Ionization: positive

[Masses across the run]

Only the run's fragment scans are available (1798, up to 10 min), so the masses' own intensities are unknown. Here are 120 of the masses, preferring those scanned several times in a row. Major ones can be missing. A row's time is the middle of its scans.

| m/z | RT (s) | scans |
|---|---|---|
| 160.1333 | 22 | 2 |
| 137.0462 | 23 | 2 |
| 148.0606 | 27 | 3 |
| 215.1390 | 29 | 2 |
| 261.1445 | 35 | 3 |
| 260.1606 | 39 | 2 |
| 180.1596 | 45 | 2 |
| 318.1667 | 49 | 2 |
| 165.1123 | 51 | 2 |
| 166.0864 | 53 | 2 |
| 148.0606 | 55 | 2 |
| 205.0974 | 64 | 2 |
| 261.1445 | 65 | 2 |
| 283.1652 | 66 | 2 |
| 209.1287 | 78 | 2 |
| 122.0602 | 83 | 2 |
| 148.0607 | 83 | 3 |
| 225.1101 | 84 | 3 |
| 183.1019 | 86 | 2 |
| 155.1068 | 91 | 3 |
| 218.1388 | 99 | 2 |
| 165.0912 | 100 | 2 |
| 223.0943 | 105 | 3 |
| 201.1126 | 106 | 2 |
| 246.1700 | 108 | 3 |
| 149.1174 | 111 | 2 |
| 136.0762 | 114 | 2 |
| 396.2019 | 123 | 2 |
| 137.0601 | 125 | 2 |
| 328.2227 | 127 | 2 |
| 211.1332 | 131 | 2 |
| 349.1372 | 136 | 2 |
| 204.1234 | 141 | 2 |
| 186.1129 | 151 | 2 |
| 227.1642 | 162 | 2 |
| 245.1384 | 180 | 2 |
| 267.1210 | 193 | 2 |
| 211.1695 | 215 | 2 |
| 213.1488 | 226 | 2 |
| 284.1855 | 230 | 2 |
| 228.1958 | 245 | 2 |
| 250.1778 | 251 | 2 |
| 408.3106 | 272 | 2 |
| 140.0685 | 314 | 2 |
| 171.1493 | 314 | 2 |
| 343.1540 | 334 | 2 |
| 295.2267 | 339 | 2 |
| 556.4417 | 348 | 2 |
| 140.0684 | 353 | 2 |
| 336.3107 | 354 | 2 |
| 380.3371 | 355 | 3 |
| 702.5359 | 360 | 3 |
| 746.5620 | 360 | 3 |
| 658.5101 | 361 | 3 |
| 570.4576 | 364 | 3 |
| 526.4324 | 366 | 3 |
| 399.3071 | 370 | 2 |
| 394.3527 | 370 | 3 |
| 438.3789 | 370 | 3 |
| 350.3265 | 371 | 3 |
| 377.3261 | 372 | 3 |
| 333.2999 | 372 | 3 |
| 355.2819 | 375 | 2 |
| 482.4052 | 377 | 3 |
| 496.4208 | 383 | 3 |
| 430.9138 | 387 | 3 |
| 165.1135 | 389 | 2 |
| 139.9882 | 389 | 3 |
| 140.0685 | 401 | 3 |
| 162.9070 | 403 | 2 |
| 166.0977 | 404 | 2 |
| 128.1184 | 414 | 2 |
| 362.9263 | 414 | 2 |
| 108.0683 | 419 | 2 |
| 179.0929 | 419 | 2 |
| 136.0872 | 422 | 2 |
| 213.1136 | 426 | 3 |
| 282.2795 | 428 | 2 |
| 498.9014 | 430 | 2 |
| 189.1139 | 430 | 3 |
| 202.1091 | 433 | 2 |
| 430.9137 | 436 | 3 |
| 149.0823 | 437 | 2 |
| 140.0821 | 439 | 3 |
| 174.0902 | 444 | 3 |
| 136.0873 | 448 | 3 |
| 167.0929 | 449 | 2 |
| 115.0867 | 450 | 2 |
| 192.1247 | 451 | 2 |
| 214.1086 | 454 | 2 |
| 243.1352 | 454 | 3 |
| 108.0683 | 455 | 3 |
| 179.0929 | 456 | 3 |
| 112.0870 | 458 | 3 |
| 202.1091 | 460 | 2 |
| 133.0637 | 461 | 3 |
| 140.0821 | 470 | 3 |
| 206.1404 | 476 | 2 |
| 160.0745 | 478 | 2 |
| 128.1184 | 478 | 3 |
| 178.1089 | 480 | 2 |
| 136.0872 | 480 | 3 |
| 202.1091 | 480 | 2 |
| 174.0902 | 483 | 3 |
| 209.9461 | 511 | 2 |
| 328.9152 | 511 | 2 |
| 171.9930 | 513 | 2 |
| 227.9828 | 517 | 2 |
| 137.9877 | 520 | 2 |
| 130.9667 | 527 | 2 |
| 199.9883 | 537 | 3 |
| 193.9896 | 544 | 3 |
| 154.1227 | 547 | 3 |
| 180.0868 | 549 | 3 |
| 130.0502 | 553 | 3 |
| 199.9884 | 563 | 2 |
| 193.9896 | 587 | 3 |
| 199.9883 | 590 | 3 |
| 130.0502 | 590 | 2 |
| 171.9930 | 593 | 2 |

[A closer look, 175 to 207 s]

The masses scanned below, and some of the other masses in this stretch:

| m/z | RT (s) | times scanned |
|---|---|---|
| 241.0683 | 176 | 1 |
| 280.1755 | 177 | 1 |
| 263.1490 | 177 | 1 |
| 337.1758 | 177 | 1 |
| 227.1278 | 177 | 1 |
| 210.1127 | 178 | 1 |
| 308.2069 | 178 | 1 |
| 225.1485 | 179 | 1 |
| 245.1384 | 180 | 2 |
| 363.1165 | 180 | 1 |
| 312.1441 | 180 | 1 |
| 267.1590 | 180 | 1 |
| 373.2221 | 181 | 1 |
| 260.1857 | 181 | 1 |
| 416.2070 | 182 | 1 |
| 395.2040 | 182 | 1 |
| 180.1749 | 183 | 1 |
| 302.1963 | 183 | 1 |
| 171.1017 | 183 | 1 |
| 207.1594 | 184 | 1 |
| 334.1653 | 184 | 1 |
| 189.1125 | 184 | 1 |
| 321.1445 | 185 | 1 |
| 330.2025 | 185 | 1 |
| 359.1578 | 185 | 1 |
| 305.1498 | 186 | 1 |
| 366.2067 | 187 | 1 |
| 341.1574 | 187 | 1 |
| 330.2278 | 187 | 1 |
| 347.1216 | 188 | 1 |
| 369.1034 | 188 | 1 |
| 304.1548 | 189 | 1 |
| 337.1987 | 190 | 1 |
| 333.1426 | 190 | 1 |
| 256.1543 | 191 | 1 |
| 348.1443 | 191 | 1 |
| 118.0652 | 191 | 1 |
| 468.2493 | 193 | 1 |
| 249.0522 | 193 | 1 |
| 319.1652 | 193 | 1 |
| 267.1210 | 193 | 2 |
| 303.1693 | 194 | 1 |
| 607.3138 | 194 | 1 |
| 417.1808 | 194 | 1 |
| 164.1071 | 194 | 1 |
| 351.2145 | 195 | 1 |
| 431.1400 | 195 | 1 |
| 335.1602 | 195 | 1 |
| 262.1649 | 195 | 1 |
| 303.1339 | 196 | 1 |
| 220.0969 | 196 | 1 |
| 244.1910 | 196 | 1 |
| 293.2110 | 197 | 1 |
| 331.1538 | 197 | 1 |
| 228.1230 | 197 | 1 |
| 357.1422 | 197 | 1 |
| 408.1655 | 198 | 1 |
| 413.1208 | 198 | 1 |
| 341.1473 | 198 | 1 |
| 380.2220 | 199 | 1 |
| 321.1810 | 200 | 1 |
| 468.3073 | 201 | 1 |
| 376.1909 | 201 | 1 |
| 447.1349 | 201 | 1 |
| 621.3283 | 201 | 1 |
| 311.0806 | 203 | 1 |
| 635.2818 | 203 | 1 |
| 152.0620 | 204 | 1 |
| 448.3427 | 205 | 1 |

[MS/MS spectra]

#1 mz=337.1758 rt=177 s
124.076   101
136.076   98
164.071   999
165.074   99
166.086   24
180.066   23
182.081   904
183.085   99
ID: Ion C17H25N2O5+, likely [M+H]+ of C17H24N2O5; structure open. This scan alone may not settle the call.
Annotated peaks:
124.076 C7H10NO+
136.076 C8H10NO+
164.071 C9H10NO2+
182.081 C9H12NO3+

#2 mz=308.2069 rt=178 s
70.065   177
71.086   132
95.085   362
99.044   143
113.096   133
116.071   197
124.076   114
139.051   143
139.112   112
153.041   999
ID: Tentative composition C14H30NO6+. This scan alone may not settle the call.
Annotated peaks:
70.065 C4H8N+
71.086 C5H11+
95.085 C7H11+
99.044 C5H7O2+
113.096 C7H13O+
116.071 C5H10NO2+
124.076 C7H10NO+
139.112 C9H15O+

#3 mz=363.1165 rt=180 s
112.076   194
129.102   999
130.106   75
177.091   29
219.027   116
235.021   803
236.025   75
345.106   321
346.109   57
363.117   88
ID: Tentative composition C15H18F3N2O5+.
Annotated peaks:
112.076 C6H10NO+
129.102 C6H13N2O+
219.027 C9H6F3O3+
345.106 C15H16F3N2O4+
363.117 C15H18F3N2O5+ precursor

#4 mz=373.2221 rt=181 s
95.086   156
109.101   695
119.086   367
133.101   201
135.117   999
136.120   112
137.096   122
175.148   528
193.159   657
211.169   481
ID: Ion C19H33O7+, likely [M+H]+ of C19H32O7; structure open. Likely class: Fatty Acyls.
Annotated peaks:
95.086 C7H11+
109.101 C8H13+
119.086 C9H11+
133.101 C10H13+
135.117 C10H15+
137.096 C9H13O+
175.148 C13H19+
193.159 C13H21O+
211.169 C13H23O2+
Chance of each structure for C19H32O7 [M+H]+:
CC1=CC(=O)CC(C)(C)C1CCC(C)OC1OC(CO)C(O)C(O)C1O, p=0.12
not listed, p=0.88

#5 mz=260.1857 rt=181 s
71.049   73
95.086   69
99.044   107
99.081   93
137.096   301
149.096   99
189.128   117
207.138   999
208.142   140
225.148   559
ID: Ion C13H26NO4+, likely [M+NH4]+ of C13H22O4; structure open.
Annotated peaks:
71.049 C4H7O+
95.086 C7H11+
99.044 C5H7O2+
99.081 C6H11O+
137.096 C9H13O+
149.096 C10H13O+
189.128 C13H17O+
207.138 C13H19O2+
225.148 C13H21O3+

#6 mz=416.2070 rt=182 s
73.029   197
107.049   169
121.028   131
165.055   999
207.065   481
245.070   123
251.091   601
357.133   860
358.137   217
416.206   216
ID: Tentative composition C23H30NO6+.
Annotated peaks:
73.029 C3H5O2+
107.049 C7H7O+
121.028 C7H5O2+
165.055 C9H9O3+
207.065 C11H11O4+
251.091 C13H15O5+
357.133 C20H21O6+
416.206 C23H30NO6+ precursor

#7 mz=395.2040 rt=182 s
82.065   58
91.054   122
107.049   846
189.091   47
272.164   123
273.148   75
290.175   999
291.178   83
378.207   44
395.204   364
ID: Comes out with scan 4, and together they fit one molecule, C19H32O7, as [M+H]+ there and [M+Na]+ here. So this ion is probably C19H32NaO7+.

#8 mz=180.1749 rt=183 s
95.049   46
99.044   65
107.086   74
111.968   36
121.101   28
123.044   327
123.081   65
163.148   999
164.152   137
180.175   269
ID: Composition C12H22N+; not identified further. Likely class: Organonitrogen compounds.
Annotated peaks:
107.086 C8H11+
163.148 C12H19+
180.175 C12H22N+ precursor

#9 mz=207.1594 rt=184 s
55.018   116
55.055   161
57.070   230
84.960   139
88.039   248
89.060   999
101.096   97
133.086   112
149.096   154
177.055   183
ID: Likely Triethylene glycol monobutyl ether, CCCCOCCOCCOCCO or a close isomer (C10H22O4, [M+H]+). Likely class: Organooxygen compounds.
Annotated peaks:
55.018 C3H3O+
55.055 C4H7+
57.070 C4H9+
89.060 C4H9O2+
101.096 C6H13O+
133.086 C6H13O3+
Chance of each structure for C10H22O4 [M+H]+:
Triethylene glycol monobutyl ether, CCCCOCCOCCOCCO, p=0.49
not listed, p=0.51

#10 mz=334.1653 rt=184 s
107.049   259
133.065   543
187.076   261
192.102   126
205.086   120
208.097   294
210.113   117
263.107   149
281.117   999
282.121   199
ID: Composition C18H24NO5+; not identified further.
Annotated peaks:
107.049 C7H7O+
133.065 C9H9O+
187.076 C12H11O2+
192.102 C11H14NO2+
205.086 C12H13O3+
208.097 C11H14NO3+
210.113 C11H16NO3+
263.107 C18H15O2+
281.117 C18H17O3+

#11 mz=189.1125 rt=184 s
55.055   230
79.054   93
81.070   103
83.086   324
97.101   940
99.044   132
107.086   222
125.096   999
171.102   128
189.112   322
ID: Composition C9H17O4+; not identified further. Likely class: Fatty Acyls. May be an in-source fragment.
Annotated peaks:
55.055 C4H7+
79.054 C6H7+
81.070 C6H9+
83.086 C6H11+
97.101 C7H13+
99.044 C5H7O2+
107.086 C8H11+
125.096 C8H13O+
171.102 C9H15O3+
189.112 C9H17O4+ precursor

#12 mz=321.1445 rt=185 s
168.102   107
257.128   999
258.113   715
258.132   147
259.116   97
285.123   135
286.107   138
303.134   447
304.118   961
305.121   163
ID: Composition C16H21N2O5+; not identified further.
Annotated peaks:
168.102 C9H14NO2+
257.128 C15H17N2O2+
258.113 C15H16NO3+
285.123 C16H17N2O3+
286.107 C16H16NO4+
303.134 C16H19N2O4+
304.118 C16H18NO5+

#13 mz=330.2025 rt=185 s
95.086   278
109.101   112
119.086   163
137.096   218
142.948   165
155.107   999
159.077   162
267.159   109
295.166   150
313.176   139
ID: Ion C15H28N3O5+, likely [M+H]+ of C15H27N3O5; structure open. Likely class: Carboxylic acids and derivatives.
Annotated peaks:
95.086 C7H11+
109.101 C8H13+
119.086 C9H11+
137.096 C9H13O+
155.107 C9H15O2+
159.077 C6H11N2O3+
295.166 C15H23N2O4+
313.176 C15H25N2O5+
Chance of each structure for C15H27N3O5 [M+H]+:
5-(carbamoylamino)-2-(8-oxononanoylamino)pentanoic acid, CC(=O)CCCCCCC(=O)NC(CCCNC(N)=O)C(=O)O, p=0.44
not listed, p=0.56

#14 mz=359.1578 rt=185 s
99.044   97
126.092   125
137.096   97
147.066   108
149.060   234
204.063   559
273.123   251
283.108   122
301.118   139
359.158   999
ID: Tentative composition C17H24N2NaO5+. This scan alone may not settle the call.
Annotated peaks:
99.044 C5H7O2+
126.092 C7H12NO+
137.096 C9H13O+
147.066 C6H11O4+
149.060 C9H9O2+
204.063 C9H11NNaO3+
273.123 C15H17N2O3+
359.158 C17H24N2NaO5+ precursor

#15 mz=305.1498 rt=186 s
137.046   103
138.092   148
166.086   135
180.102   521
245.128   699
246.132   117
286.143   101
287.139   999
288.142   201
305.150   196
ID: Ion C16H21N2O4+, likely [M+H]+ of C16H20N2O4; structure open.
Annotated peaks:
138.092 C8H12NO+
166.086 C9H12NO2+
180.102 C10H14NO2+
245.128 C14H17N2O2+
287.139 C16H19N2O3+
305.150 C16H21N2O4+ precursor

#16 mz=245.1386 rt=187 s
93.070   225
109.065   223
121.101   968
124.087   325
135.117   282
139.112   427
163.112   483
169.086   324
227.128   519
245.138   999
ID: Ion C12H21O5+, likely [M+H]+ of C12H20O5; structure open.
Annotated peaks:
93.070 C7H9+
109.065 C7H9O+
121.101 C9H13+
135.117 C10H15+
139.112 C9H15O+
163.112 C11H15O+
169.086 C9H13O3+
227.128 C12H19O4+
245.138 C12H21O5+ precursor
Chance of each structure for C12H20O5 [M+H]+:
Pandangolide 1a, CC1CCCCCC(O)C(=O)C(O)CC(=O)O1, p=0.09
6-[5-(carboxymethyl)oxolan-2-yl]hexanoic acid, O=C(O)CCCCCC1CCC(CC(=O)O)O1, p=0.05
O=C(O)CCCCCCCC1OC(=O)CC1O, p=0.03
not listed, p=0.83

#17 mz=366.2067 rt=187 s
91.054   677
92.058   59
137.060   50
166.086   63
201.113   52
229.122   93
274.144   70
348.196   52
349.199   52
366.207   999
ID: Ion C23H28NO3+, likely [M+H]+ of C23H27NO3; structure open. Likely class: Piperidines.
Annotated peaks:
91.054 C7H7+
137.060 C8H9O2+
166.086 C9H12NO2+
229.122 C15H17O2+
274.144 C16H20NO3+
348.196 C23H26NO2+
366.207 C23H28NO3+ precursor
Chance of each structure for C23H27NO3 [M+H]+:
6-O-Desmethyldonepezil, COc1cc2c(cc1O)C(=O)C(CC1CCN(Cc3ccccc3)CC1)C2, p=0.21
5-O-desmethyldonepezil, COc1cc2c(cc1O)CC(CC1CCN(Cc3ccccc3)CC1)C2=O, p=0.18
not listed, p=0.61

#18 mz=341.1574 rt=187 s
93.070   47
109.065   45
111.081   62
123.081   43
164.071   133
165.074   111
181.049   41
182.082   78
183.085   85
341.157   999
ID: By mass alone: 123.081 C8H11O+, 111.081 C7H11O+, 109.065 C7H9O+, 93.070 C7H9+. No confident formula. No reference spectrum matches.

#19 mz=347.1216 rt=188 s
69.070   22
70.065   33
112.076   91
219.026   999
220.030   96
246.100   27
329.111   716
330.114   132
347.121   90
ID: Likely meta-O-Dealkylated flecainide lactam, O=C1CCCC(CNC(=O)c2cc(O)ccc2OCC(F)(F)F)N1 (C15H17F3N2O4, [M+H]+). Likely class: Benzene and substituted derivatives.
Annotated peaks:
112.076 C6H10NO+ (piece *CC1CCCC(=O)N1)
329.111 C15H16F3N2O3+
347.121 C15H18F3N2O4+ precursor
Chance of each structure for C15H17F3N2O4 [M+H]+:
meta-O-Dealkylated flecainide lactam, O=C1CCCC(CNC(=O)c2cc(O)ccc2OCC(F)(F)F)N1, p=0.72
not listed, p=0.28

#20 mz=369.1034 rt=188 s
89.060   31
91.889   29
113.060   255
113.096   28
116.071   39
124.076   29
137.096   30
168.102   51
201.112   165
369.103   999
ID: Elutes with scan 19, and the two masses fit one molecule, C15H17F3N2O4, as [M+H]+ there and [M+Na]+ here. Going by this scan only: By mass alone: 168.102 C9H14NO2+, 137.096 C9H13O+, 124.076 C7H10NO+, 116.071 C5H10NO2+, 113.096 C7H13O+, 113.060 C6H9O2+, 89.060 C4H9O2+. Formula candidates: C14H17N4O8+ 0.09. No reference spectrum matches.

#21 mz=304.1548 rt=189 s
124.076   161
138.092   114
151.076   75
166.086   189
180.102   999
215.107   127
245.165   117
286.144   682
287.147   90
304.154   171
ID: Ion C17H22NO4+, likely [M+H]+ of C17H21NO4; structure open.
Annotated peaks:
124.076 C7H10NO+
138.092 C8H12NO+
151.076 C9H11O2+
166.086 C9H12NO2+
180.102 C10H14NO2+
215.107 C14H15O2+
286.144 C17H20NO3+
304.154 C17H22NO4+ precursor
Chance of each structure for C17H21NO4 [M+H]+:
Cc1ccc(O)c(O)c1C12CCNC(C)C1(O)C=CC(=O)C2, p=0.08
nor-6-Oxycodol, COc1ccc2c3c1OC1C(O)CCC4(O)C(C2)NCCC314, p=0.04
not listed, p=0.88

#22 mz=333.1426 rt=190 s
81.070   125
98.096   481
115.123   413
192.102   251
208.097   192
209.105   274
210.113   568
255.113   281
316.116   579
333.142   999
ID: Likely Flecainide meta-O-dealkylated, O=C(NCC1CCCCN1)c1cc(O)ccc1OCC(F)(F)F (C15H19F3N2O3, [M+H]+). This scan alone may not settle the call.
Annotated peaks:
81.070 C6H9+
98.096 C6H12N+ (piece *CC1CCCCN1)
115.123 C6H15N2+ (piece *NCC1CCCCN1)
192.102 C11H14NO2+
208.097 C11H14NO3+
209.105 C11H15NO3+•
210.113 C11H16NO3+
316.116 C15H17F3NO3+
333.142 C15H20F3N2O3+ precursor
Chance of each structure for C15H19F3N2O3 [M+H]+:
Flecainide meta-O-dealkylated, O=C(NCC1CCCCN1)c1cc(O)ccc1OCC(F)(F)F, p=0.70
not listed, p=0.30

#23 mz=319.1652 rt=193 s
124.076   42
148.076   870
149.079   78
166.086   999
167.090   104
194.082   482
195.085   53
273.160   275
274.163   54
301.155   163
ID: Ion C17H23N2O4+, likely [M+H]+ of C17H22N2O4; structure open.
Annotated peaks:
124.076 C7H10NO+
148.076 C9H10NO+
166.086 C9H12NO2+
194.082 C10H12NO3+
273.160 C16H21N2O2+
301.155 C17H21N2O3+

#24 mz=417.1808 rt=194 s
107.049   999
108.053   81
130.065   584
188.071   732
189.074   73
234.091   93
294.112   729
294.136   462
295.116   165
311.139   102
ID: Ion C25H25N2O4+, likely [M+H]+ of C25H24N2O4; structure open.
Annotated peaks:
107.049 C7H7O+
130.065 C9H8N+
188.071 C11H10NO2+
234.091 C16H12NO+
294.112 C18H16NO3+
294.136 C18H18N2O2+•
311.139 C18H19N2O3+

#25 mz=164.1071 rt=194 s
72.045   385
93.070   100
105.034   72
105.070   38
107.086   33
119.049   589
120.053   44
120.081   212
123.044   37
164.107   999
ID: Ion C10H14NO+, likely [M+H]+ of C10H13NO; structure open.
Annotated peaks:
72.045 C3H6NO+
93.070 C7H9+
105.034 C7H5O+
105.070 C8H9+
107.086 C8H11+
119.049 C8H7O+
120.081 C8H10N+
164.107 C10H14NO+ precursor

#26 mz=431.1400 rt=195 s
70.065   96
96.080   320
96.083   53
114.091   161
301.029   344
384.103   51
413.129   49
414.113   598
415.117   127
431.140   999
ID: Ion C17H21F6N2O4+, likely [M+H]+ of C17H20F6N2O4; structure open.
Annotated peaks:
70.065 C4H8N+
96.080 C6H10N+
114.091 C6H12NO+
301.029 C11H7F6O3+
384.103 C16H16F6NO3+
413.129 C17H19F6N2O3+
414.113 C17H18F6NO4+
431.140 C17H21F6N2O4+ precursor
Chance of each structure for C17H20F6N2O4 [M+H]+:
O=C(NCC1NCCCC1O)c1cc(OCC(F)(F)F)ccc1OCC(F)(F)F (in silico), p=0.15
O=C(NCC1CC(O)CCN1)c1cc(OCC(F)(F)F)ccc1OCC(F)(F)F (in silico), p=0.03
not listed, p=0.82

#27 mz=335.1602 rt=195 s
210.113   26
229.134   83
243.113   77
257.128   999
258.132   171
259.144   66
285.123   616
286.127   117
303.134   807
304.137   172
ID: Ion C17H23N2O5+, likely [M+H]+ of C17H22N2O5; structure open.
Annotated peaks:
229.134 C14H17N2O+
243.113 C14H15N2O2+
257.128 C15H17N2O2+
259.144 C15H19N2O2+
285.123 C16H17N2O3+
303.134 C16H19N2O4+

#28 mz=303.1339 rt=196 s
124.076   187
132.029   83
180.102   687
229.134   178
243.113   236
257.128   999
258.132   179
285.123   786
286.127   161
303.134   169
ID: Composition C16H19N2O4+; not identified further.
Annotated peaks:
124.076 C7H10NO+
132.029 C4H6NO4+
180.102 C10H14NO2+
229.134 C14H17N2O+
243.113 C14H15N2O2+
257.128 C15H17N2O2+
285.123 C16H17N2O3+
303.134 C16H19N2O4+ precursor

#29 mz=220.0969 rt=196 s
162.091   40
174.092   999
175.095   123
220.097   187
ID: Composition C12H14NO3+; not identified further.
Annotated peaks:
162.091 C10H12NO+
174.092 C11H12NO+
220.097 C12H14NO3+ precursor

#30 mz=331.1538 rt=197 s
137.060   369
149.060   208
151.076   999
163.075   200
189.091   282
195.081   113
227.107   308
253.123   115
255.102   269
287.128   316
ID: Composition C19H23O5+; not identified further.
Annotated peaks:
137.060 C8H9O2+
149.060 C9H9O2+
151.076 C9H11O2+
163.075 C10H11O2+
189.091 C12H13O2+
195.081 C14H11O+
227.107 C15H15O2+
253.123 C17H17O2+
255.102 C16H15O3+
287.128 C17H19O4+

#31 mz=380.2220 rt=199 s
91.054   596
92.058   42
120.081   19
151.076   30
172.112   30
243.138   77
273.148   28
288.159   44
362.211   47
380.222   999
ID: C24H29NO3, seen as [M+H]+. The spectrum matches donepezil, COc1cc2c(cc1OC)C(=O)C(CC1CCN(Cc3ccccc3)CC1)C2 (MSI level 2). (Piperidines).
Annotated peaks:
91.054 C7H7+ benzyl/tropylium
120.081 C8H10N+
151.076 C9H11O2+
172.112 C12H14N+
243.138 C16H19O2+
273.148 C17H21O3+
288.159 C17H22NO3+ (piece *N1CCC(CC2Cc3cc(OC)c(OC)cc3C2=O)CC1)
362.211 C24H28NO2+
380.222 C24H30NO3+ precursor

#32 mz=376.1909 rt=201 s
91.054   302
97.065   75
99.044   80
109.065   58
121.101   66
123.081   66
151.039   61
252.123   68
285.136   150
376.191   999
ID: Tentative composition C24H26NO3+.
Annotated peaks:
91.054 C7H7+
97.065 C6H9O+
99.044 C5H7O2+
109.065 C7H9O+
121.101 C9H13+
123.081 C8H11O+
151.039 C8H7O3+
285.136 C17H19NO3+•
376.191 C24H26NO3+ precursor

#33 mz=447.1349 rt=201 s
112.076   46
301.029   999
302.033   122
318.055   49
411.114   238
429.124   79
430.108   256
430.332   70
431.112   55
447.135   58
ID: Tentative composition C22H25Cl2N4O2+.
Annotated peaks:
112.076 C6H10NO+
301.029 C16H11Cl2N2+
411.114 C22H21Cl2N4+
429.124 C22H23Cl2N4O+
430.108 C22H22Cl2N3O2+
447.135 C22H25Cl2N4O2+ precursor

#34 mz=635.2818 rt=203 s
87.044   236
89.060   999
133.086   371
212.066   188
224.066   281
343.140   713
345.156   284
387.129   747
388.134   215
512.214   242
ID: By mass alone: 133.086 C6H13O3+, 89.060 C4H9O2+, 87.044 C4H7O2+. Possible markers: 133.086 (polyethylene glycol unit), 89.060 (polyethylene glycol unit). No confident formula. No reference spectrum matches.

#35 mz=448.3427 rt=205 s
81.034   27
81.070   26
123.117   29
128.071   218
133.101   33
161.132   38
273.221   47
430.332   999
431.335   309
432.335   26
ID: Composition C27H46NO4+; not identified further. Likely class: Steroids and steroid derivatives.
Annotated peaks:
128.071 C6H10NO2+
273.221 C19H29O+
430.332 C27H44NO3+

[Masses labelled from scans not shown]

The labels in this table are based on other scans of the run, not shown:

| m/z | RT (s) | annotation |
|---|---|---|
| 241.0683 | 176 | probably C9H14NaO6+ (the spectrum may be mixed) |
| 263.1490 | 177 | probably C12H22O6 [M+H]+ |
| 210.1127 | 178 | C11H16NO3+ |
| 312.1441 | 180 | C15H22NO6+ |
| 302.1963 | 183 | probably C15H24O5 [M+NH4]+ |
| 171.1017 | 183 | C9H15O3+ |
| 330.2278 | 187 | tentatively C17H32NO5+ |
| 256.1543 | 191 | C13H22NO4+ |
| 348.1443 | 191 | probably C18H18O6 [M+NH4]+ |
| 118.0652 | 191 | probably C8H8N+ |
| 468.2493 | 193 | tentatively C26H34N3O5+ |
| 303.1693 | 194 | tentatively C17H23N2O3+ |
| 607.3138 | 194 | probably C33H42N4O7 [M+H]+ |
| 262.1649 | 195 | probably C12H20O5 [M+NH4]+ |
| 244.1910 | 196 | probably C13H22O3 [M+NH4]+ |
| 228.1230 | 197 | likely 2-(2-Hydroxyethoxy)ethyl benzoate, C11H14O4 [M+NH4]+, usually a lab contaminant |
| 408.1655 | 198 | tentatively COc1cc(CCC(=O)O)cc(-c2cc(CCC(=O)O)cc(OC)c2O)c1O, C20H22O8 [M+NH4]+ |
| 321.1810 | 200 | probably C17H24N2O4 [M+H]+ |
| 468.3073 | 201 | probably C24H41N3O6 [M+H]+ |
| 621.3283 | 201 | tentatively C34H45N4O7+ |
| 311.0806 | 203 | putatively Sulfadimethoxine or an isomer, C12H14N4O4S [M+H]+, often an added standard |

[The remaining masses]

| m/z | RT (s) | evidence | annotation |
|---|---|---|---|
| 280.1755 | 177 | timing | probably [M+NH4]+ of the molecule that gives 263.1490 (C12H22O6) |
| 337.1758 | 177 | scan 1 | probably C17H24N2O5 [M+H]+ |
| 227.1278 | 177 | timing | probably [M+H-2H2O]+ of the molecule that gives 263.1490 (C12H22O6) |
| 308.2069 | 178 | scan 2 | tentatively C14H30NO6+ |
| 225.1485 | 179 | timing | probably [M+H-H2O]+ of the molecule that gives 260.1857 (C13H22O4) |
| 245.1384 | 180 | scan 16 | probably C12H20O5 [M+H]+ |
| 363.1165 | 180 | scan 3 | tentatively C15H18F3N2O5+ |
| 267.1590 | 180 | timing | probably [M+H-H2O]+ of the molecule that gives 302.1963 (C15H24O5) |
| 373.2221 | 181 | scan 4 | probably C19H32O7 [M+H]+ |
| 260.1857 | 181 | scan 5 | probably C13H22O4 [M+NH4]+ |
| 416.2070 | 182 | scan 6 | tentatively C23H30NO6+ |
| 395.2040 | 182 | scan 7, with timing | probably [M+Na]+ of the molecule that gives 373.2221 (C19H32O7) |
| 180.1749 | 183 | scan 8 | C12H22N+ |
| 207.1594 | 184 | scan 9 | likely Triethylene glycol monobutyl ether or an isomer, C10H22O4 [M+H]+, usually a lab contaminant |
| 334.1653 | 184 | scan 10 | C18H24NO5+ |
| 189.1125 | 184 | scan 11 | C9H17O4+ |
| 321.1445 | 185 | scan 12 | C16H21N2O5+ |
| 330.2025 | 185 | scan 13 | probably C15H27N3O5 [M+H]+ |
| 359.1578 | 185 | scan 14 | tentatively C17H24N2NaO5+ |
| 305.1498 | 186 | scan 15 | probably C16H20N2O4 [M+H]+ |
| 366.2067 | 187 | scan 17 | probably C23H27NO3 [M+H]+ |
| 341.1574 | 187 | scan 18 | unknown |
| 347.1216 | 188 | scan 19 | likely meta-O-Dealkylated flecainide lactam, C15H17F3N2O4 [M+H]+ |
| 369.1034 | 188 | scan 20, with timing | probably [M+Na]+ of the molecule that gives 347.1216 (likely meta-O-Dealkylated flecainide lactam) |
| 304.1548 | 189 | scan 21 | probably C17H21NO4 [M+H]+ |
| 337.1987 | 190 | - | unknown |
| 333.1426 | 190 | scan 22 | likely Flecainide meta-O-dealkylated, C15H19F3N2O3 [M+H]+ |
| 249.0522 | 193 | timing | probably [M+K]+ of the molecule that gives 228.1230 (likely 2-(2-Hydroxyethoxy)ethyl benzoate), usually a lab contaminant |
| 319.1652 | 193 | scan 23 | probably C17H22N2O4 [M+H]+ |
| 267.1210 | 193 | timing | probably [M+Na]+ of the molecule that gives 262.1649 (C12H20O5) |
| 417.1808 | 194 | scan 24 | probably C25H24N2O4 [M+H]+ |
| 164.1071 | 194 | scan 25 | probably C10H13NO [M+H]+ |
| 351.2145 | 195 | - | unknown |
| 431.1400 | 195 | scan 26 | probably C17H20F6N2O4 [M+H]+ |
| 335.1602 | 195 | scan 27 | probably C17H22N2O5 [M+H]+ |
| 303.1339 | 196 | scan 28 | C16H19N2O4+ |
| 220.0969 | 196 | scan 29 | C12H14NO3+ |
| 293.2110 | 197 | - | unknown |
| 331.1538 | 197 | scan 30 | C19H23O5+ |
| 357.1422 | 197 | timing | probably [M+Na]+ of the molecule that gives 335.1602 (C17H22N2O5) |
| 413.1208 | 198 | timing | probably [M+Na]+ of the molecule that gives 408.1655 (C20H22O8) |
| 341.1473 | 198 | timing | probably [M+Na]+ of the molecule that gives 319.1652 (C17H22N2O4) |
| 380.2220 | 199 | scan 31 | putatively donepezil, C24H29NO3 [M+H]+ |
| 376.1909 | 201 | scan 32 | tentatively C24H26NO3+ |
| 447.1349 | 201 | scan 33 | tentatively C22H25Cl2N4O2+ |
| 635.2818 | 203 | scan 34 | unknown |
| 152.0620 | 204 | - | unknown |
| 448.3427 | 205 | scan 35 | C27H46NO4+ |

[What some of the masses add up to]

- At 177 s, 3 masses probably come from one molecule, C12H22O6: 263.1490 [M+H]+, 280.1755 [M+NH4]+ and 227.1278 [M+H-2H2O]+.
- At 181 s, 2 masses probably come from one molecule, C19H32O7: 373.2221 [M+H]+ and 395.2040 [M+Na]+.
- At 181 s, 2 masses probably come from one molecule, C13H22O4: 260.1857 [M+NH4]+ and 225.1485 [M+H-H2O]+.
- At 183 s, 2 masses probably come from one molecule, C15H24O5: 302.1963 [M+NH4]+ and 267.1590 [M+H-H2O]+.
- At 188 s, 2 masses probably come from one molecule, likely meta-O-Dealkylated flecainide lactam (C15H17F3N2O4): 347.1216 [M+H]+ and 369.1034 [M+Na]+.
- At 193 s, 2 masses probably come from one molecule, C17H22N2O4: 319.1652 [M+H]+ and 341.1473 [M+Na]+.
- At 195 s, 2 masses probably come from one molecule, C17H22N2O5: 335.1602 [M+H]+ and 357.1422 [M+Na]+.
- At 195 s, 2 masses probably come from one molecule, C12H20O5: 262.1649 [M+NH4]+ and 267.1210 [M+Na]+.
- At 197 s, 2 masses probably come from one molecule, likely 2-(2-Hydroxyethoxy)ethyl benzoate (C11H14O4), usually a lab contaminant: 228.1230 [M+NH4]+ and 249.0522 [M+K]+.
- At 198 s, 2 masses probably come from one molecule, tentatively COc1cc(CCC(=O)O)cc(-c2cc(CCC(=O)O)cc(OC)c2O)c1O (C20H22O8): 408.1655 [M+NH4]+ and 413.1208 [M+Na]+.